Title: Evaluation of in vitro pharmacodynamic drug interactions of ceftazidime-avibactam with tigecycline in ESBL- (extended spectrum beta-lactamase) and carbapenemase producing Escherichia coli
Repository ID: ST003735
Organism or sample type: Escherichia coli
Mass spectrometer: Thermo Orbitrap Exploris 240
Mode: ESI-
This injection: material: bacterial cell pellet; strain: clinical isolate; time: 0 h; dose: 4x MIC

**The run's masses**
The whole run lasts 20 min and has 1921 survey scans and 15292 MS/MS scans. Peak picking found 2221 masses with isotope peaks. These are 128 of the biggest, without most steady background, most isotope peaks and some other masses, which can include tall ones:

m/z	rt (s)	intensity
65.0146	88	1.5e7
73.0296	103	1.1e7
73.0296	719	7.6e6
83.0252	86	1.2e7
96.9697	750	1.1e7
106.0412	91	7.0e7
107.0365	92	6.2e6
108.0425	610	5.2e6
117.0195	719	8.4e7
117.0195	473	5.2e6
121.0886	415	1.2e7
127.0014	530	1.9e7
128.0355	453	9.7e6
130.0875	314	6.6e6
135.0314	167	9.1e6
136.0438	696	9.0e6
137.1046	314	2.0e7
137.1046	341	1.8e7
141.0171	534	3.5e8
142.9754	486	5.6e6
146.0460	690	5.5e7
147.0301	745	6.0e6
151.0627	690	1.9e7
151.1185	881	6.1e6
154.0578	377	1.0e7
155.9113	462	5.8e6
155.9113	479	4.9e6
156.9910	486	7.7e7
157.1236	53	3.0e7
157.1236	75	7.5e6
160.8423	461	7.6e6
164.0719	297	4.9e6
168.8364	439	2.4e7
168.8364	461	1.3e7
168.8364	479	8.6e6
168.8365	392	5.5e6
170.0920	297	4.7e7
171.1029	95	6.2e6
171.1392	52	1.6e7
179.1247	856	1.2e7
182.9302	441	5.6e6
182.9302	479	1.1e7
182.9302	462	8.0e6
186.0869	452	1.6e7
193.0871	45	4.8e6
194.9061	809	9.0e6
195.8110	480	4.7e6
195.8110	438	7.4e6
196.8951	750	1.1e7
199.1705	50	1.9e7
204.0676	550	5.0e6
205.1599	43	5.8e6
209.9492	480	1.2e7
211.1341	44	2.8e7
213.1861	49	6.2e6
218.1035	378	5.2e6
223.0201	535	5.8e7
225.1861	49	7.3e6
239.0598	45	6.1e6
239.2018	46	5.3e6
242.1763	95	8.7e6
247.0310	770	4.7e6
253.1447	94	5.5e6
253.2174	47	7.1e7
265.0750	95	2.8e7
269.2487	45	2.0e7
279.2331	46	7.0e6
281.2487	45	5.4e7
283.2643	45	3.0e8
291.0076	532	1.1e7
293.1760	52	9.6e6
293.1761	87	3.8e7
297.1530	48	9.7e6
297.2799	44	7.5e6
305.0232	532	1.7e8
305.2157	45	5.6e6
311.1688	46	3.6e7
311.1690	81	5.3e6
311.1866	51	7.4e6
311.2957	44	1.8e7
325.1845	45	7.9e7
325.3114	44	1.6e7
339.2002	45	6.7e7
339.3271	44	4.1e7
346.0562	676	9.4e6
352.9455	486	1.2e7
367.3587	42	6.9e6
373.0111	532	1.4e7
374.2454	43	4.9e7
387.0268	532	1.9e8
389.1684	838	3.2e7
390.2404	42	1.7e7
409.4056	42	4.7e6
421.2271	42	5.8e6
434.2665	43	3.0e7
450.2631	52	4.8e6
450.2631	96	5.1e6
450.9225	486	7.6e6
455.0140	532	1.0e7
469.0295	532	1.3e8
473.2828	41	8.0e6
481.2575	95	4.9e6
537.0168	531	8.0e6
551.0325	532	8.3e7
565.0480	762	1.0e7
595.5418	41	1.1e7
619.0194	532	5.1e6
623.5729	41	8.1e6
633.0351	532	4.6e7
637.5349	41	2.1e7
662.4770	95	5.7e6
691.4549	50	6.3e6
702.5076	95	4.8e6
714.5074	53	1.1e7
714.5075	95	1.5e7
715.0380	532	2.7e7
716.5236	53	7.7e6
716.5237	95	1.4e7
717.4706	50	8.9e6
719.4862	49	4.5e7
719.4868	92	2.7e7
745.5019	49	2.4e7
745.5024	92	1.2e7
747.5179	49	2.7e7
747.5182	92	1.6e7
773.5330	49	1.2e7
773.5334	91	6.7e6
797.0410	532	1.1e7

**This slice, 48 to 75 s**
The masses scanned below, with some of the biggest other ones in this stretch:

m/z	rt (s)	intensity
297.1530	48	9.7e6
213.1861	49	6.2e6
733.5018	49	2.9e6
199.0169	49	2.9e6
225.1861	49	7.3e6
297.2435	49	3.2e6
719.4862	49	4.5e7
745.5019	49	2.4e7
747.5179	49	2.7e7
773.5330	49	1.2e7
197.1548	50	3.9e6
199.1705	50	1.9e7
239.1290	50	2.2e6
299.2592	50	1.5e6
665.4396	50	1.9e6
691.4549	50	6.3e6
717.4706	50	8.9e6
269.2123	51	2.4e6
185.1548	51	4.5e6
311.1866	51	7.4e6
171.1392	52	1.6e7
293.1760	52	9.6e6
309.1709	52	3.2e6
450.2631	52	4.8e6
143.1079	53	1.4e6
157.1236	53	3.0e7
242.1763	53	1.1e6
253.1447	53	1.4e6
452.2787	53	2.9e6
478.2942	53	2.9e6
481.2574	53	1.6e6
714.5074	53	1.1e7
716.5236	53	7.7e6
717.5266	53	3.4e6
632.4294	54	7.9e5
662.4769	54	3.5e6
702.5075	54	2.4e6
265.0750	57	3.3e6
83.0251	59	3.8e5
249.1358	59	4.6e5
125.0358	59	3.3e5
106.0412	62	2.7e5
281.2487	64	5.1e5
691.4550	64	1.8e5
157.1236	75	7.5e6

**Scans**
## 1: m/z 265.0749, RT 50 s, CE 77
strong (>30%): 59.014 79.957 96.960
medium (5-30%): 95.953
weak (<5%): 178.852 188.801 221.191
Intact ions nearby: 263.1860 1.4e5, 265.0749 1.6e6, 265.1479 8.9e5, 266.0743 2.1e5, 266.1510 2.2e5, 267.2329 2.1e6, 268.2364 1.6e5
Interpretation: Ion formula probably C10H17O6S-.
Assigned peaks: 96.960: HO4S- | 59.014: C2H3O2-

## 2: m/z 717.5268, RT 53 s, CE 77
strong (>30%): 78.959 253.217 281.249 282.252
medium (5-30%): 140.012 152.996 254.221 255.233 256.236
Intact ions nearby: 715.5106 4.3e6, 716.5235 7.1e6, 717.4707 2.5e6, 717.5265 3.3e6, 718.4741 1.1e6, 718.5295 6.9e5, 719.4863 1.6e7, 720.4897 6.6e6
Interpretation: A weak lead: PE 34:1, C39H76NO8P, [M-H]-. What was isolated is the M+1 isotope of that ion.

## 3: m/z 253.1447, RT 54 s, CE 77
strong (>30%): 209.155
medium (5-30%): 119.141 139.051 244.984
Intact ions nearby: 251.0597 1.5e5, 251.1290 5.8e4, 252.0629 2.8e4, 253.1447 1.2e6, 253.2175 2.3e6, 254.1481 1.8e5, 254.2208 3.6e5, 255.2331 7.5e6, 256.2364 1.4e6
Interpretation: C14H21O4-; most likely C14H22O4 as [M-H]-. No structure assigned. The spectrum may be mixed.
Assigned peaks: 209.155: C13H21O2- loss of CO2
Possible structures for C14H22O4 [M-H]- (probability): C=C1C(=O)OC(CCCCCCCC)C1C(=O)O (0.36) | 4-methyl-2-octyl-5-oxo-2H-furan-3-carboxylic acid, CCCCCCCCC1OC(=O)C(C)=C1C(=O)O (0.04) | something else (0.60)

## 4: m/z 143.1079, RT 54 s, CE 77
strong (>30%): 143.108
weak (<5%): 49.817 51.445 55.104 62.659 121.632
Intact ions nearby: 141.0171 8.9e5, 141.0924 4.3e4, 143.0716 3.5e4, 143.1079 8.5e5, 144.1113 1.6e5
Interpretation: The ion is C8H15O2-. This scan alone may not settle the call.

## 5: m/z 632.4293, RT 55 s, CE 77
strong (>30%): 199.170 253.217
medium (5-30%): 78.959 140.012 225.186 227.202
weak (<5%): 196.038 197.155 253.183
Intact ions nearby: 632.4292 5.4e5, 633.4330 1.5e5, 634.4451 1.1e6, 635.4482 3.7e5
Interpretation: Lipid: PE 12:0_16:1 (C33H64NO8P, [M-H]-).
Assigned peaks: 253.217: C16H29O2- | 227.202: C14H27O2- | 225.186: C14H25O2- | 199.170: C12H23O2- | 140.012: C2H7NO4P- | 78.959: O3P-

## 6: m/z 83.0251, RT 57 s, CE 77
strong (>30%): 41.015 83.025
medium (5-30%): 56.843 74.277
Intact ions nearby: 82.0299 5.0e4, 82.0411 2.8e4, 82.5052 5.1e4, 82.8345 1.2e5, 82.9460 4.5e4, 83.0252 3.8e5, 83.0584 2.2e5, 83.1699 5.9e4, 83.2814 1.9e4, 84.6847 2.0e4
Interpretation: C3H3N2O-; most likely C3H4N2O as [M-H]-. No structure assigned. This scan alone may not settle the call. The spectrum may be mixed.
Possible structures for C3H4N2O [M-H]- (probability): 1,3-Dihydroimidazol-2-one, O=c1[nH]cc[nH]1 (0.26) | Cyanoacetamide, N#CCC(N)=O (0.04) | something else (0.70)

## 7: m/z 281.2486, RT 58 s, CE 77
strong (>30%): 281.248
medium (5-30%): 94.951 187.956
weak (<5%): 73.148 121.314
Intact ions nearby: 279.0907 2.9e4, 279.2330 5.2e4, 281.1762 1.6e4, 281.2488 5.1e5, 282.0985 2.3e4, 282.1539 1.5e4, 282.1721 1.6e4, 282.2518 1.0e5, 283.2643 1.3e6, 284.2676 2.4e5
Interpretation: The ion is C18H33O2-. This scan alone may not settle the call.

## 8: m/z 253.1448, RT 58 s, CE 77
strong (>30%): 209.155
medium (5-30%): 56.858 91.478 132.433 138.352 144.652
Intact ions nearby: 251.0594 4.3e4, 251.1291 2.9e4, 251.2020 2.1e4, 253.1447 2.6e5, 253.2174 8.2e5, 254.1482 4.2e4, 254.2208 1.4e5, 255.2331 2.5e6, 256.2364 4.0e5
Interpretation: C14H21O4-; most likely C14H22O4 as [M-H]-. No structure assigned. This scan alone may not settle the call. The spectrum may be mixed.
Assigned peaks: 209.155: C13H21O2- loss of CO2
Possible structures for C14H22O4 [M-H]- (probability): C=C1C(=O)OC(CCCCCCCC)C1C(=O)O (0.32) | 4-methyl-2-octyl-5-oxo-2H-furan-3-carboxylic acid, CCCCCCCCC1OC(=O)C(C)=C1C(=O)O (0.03) | something else (0.65)

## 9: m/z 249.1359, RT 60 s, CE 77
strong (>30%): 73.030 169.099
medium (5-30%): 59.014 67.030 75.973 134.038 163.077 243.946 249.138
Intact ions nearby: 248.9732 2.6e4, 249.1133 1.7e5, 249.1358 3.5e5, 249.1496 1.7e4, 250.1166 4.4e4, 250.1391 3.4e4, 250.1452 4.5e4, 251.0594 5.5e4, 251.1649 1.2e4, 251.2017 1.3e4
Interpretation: C12H17N4O2-; most likely C12H18N4O2 as [M-H]-. No structure assigned.
Assigned peaks: 249.138: C12H17N4O2- (precursor) | 169.099: C8H13N2O2- loss of C4H4N2 | 163.077: C10H11O2- loss of C2H6N4 | 134.038: C8H6O2-• | 73.030: C3H5O2- | 67.030: C3H3N2- | 59.014: C2H3O2-
Possible structures for C12H18N4O2 [M-H]- (probability): Cyclo(histidyl-leucyl), CC(C)CC1NC(=O)C(Cc2cnc[nH]2)NC1=O (0.48) | 3,6-diethoxy-2-(1H-imidazol-5-ylmethyl)-2,5-dihydropyrazine, CCOC1=NC(Cc2cnc[nH]2)C(OCC)=NC1 (0.04) | something else (0.48)

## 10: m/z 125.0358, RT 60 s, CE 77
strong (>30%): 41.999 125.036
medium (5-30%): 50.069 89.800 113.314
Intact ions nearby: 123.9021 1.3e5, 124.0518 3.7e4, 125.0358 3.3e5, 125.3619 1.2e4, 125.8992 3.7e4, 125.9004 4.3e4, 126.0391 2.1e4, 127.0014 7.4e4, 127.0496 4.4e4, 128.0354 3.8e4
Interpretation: The ion is C5H5N2O2-. This scan alone may not settle the call.
Assigned peaks: 125.036: C5H5N2O2- (precursor) | 41.999: CNO- loss of C4H5NO
Possible structures for C5H6N2O2 [M-H]- (probability): Thymine, Cc1cnc(O)nc1O (0.43) | 6-methyl-1H-pyrimidine-2,4-dione, Cc1cc(=O)[nH]c(=O)[nH]1 (0.05) | 2-methylimidazole-2-carboxylic acid, CC1(C(=O)O)N=CC=N1 (0.04) | something else (0.48)

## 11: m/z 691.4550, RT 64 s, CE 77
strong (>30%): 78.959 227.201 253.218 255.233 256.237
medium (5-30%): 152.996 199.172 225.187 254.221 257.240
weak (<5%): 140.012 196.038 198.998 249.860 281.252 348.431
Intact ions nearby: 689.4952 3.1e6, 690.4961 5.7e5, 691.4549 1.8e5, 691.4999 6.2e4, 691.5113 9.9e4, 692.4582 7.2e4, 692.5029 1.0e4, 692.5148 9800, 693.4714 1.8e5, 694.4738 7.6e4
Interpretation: Lipid: PG 14:0_16:1 (C36H69O10P, [M-H]-).
Assigned peaks: 255.233: C16H31O2- | 253.218: C16H29O2- | 227.201: C14H27O2- | 225.187: C14H25O2- | 152.996: C3H6O5P- | 78.959: O3P-

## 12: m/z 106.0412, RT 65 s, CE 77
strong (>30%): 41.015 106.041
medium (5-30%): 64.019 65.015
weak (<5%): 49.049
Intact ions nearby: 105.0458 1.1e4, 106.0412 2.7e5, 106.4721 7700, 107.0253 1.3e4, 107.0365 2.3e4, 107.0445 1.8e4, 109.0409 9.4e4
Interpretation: C5H4N3-; most likely C5H5N3 as [M-H]-. No structure assigned.
Assigned peaks: 106.041: C5H4N3- (precursor) | 65.015: C3HN2- loss of C2H3N | 64.019: C4H2N- loss of CH2N2
Possible structures for C5H5N3 [M-H]- (probability): 5-ethynyl-1H-imidazol-2-amine, C#Cc1cnc(N)[nH]1 (0.11) | CC(CC#N)=NC#N (in silico) (0.04) | something else (0.85)

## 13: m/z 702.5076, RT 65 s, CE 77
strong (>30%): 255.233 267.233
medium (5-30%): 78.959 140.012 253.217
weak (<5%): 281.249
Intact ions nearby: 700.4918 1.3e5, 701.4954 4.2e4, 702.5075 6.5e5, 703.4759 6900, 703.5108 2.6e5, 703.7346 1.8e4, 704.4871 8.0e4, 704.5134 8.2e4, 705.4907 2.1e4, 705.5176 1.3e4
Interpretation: phosphatidylethanolamine; PE 16:0_17:1; C38H74NO8P; [M-H]-.
Assigned peaks: 267.233: C17H31O2- | 255.233: C16H31O2- | 253.217: C16H29O2- | 140.012: C2H7NO4P- | 78.959: O3P-

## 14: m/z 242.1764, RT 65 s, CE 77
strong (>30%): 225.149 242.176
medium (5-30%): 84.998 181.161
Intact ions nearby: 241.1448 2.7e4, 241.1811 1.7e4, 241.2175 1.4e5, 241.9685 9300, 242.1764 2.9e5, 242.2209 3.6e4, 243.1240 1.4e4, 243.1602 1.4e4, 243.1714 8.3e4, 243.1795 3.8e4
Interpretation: The ion is C13H24NO3-.
Assigned peaks: 242.176: C13H24NO3- (precursor) | 225.149: C13H21O3- loss of NH3 | 181.161: C12H21O- loss of CH3NO2
Possible structures for C13H25NO3 [M-H]- (probability): 2-amino-8-oxotridecanoic acid, CCCCCC(=O)CCCCCC(N)C(=O)O (0.06) | Val-C8:0, CCCCCCCC(=O)NC(C(=O)O)C(C)C (0.03) | 2-amino-4-oxotridecanoic acid, CCCCCCCCCC(=O)CC(N)C(=O)O (0.03) | 3-amino-5-methyl-4-oxo-5-propylnonanoic acid, CCCCC(C)(CCC)C(=O)C(N)CC(=O)O (0.03) | something else (0.85)

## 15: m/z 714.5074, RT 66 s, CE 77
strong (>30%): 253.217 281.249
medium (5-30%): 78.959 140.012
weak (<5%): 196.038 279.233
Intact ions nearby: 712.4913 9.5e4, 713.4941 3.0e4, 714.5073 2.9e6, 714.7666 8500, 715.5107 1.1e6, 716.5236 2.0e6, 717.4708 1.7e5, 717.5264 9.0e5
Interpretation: The fragments point to phosphatidylethanolamine: PE 16:1_18:1, C39H74NO8P, [M-H]-.
Assigned peaks: 281.249: C18H33O2- | 253.217: C16H29O2- | 140.012: C2H7NO4P- | 78.959: O3P-

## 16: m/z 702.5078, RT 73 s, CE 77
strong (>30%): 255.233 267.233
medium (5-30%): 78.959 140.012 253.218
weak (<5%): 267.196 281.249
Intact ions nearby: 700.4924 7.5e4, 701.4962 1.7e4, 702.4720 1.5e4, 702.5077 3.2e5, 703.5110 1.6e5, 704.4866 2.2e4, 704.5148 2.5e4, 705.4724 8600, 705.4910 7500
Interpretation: Level 3: PE 16:0_17:1 | C38H74NO8P | [M-H]-.
Assigned peaks: 281.249: C18H33O2- | 267.233: C17H31O2- | 255.233: C16H31O2- | 253.218: C16H29O2- | 140.012: C2H7NO4P- | 78.959: O3P-

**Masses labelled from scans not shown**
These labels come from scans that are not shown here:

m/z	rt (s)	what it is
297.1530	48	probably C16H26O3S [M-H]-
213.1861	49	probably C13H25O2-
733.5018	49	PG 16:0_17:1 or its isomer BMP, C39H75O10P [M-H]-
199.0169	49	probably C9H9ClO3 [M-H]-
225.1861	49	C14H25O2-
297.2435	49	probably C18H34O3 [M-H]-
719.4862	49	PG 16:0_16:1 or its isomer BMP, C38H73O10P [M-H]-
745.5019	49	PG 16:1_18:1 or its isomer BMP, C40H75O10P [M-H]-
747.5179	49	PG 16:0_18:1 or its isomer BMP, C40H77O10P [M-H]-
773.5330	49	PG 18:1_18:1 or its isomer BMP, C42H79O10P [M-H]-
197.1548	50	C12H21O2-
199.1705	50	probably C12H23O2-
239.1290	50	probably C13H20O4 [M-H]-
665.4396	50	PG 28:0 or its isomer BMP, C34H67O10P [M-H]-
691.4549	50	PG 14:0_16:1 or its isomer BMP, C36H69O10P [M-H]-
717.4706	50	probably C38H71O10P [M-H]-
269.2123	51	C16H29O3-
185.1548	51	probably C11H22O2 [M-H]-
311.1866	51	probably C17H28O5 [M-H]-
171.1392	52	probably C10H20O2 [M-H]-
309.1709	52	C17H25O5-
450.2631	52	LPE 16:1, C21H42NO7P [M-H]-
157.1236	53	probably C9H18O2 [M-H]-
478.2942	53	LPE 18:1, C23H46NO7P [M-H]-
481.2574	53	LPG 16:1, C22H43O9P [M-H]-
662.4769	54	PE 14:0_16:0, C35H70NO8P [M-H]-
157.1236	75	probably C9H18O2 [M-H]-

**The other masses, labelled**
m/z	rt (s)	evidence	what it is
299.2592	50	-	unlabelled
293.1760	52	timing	probably [M-H-H2O]- of the molecule that gives 311.1866 (C17H28O5)
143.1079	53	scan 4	probably C8H15O2-
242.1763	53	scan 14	C13H24NO3-
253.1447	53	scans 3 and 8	probably C14H22O4 [M-H]- (the spectrum may be mixed)
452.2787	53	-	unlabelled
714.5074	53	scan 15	PE 16:1_18:1, C39H74NO8P [M-H]-
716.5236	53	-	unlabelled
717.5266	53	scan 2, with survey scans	probably an isotope peak of 716.5236
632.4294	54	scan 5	PE 12:0_16:1, C33H64NO8P [M-H]-
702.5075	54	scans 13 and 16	PE 16:0_17:1, C38H74NO8P [M-H]-
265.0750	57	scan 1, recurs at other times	tentatively C10H17O6S- (perhaps background, or a peak's tail)
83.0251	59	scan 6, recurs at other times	probably C3H4N2O [M-H]- (the spectrum may be mixed) (perhaps background, or a peak's tail)
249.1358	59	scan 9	probably C12H18N4O2 [M-H]-
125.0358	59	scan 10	probably C5H5N2O2-
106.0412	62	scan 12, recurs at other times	probably C5H5N3 [M-H]- (perhaps background, or a peak's tail)
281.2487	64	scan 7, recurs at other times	probably C18H33O2- (perhaps background, or a peak's tail)
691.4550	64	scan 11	PG 14:0_16:1 or its isomer BMP, C36H69O10P [M-H]-

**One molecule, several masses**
- At 51 s, 2 masses probably come from one molecule, C17H28O5: 311.1866 [M-H]- and 293.1760 [M-H-H2O]-.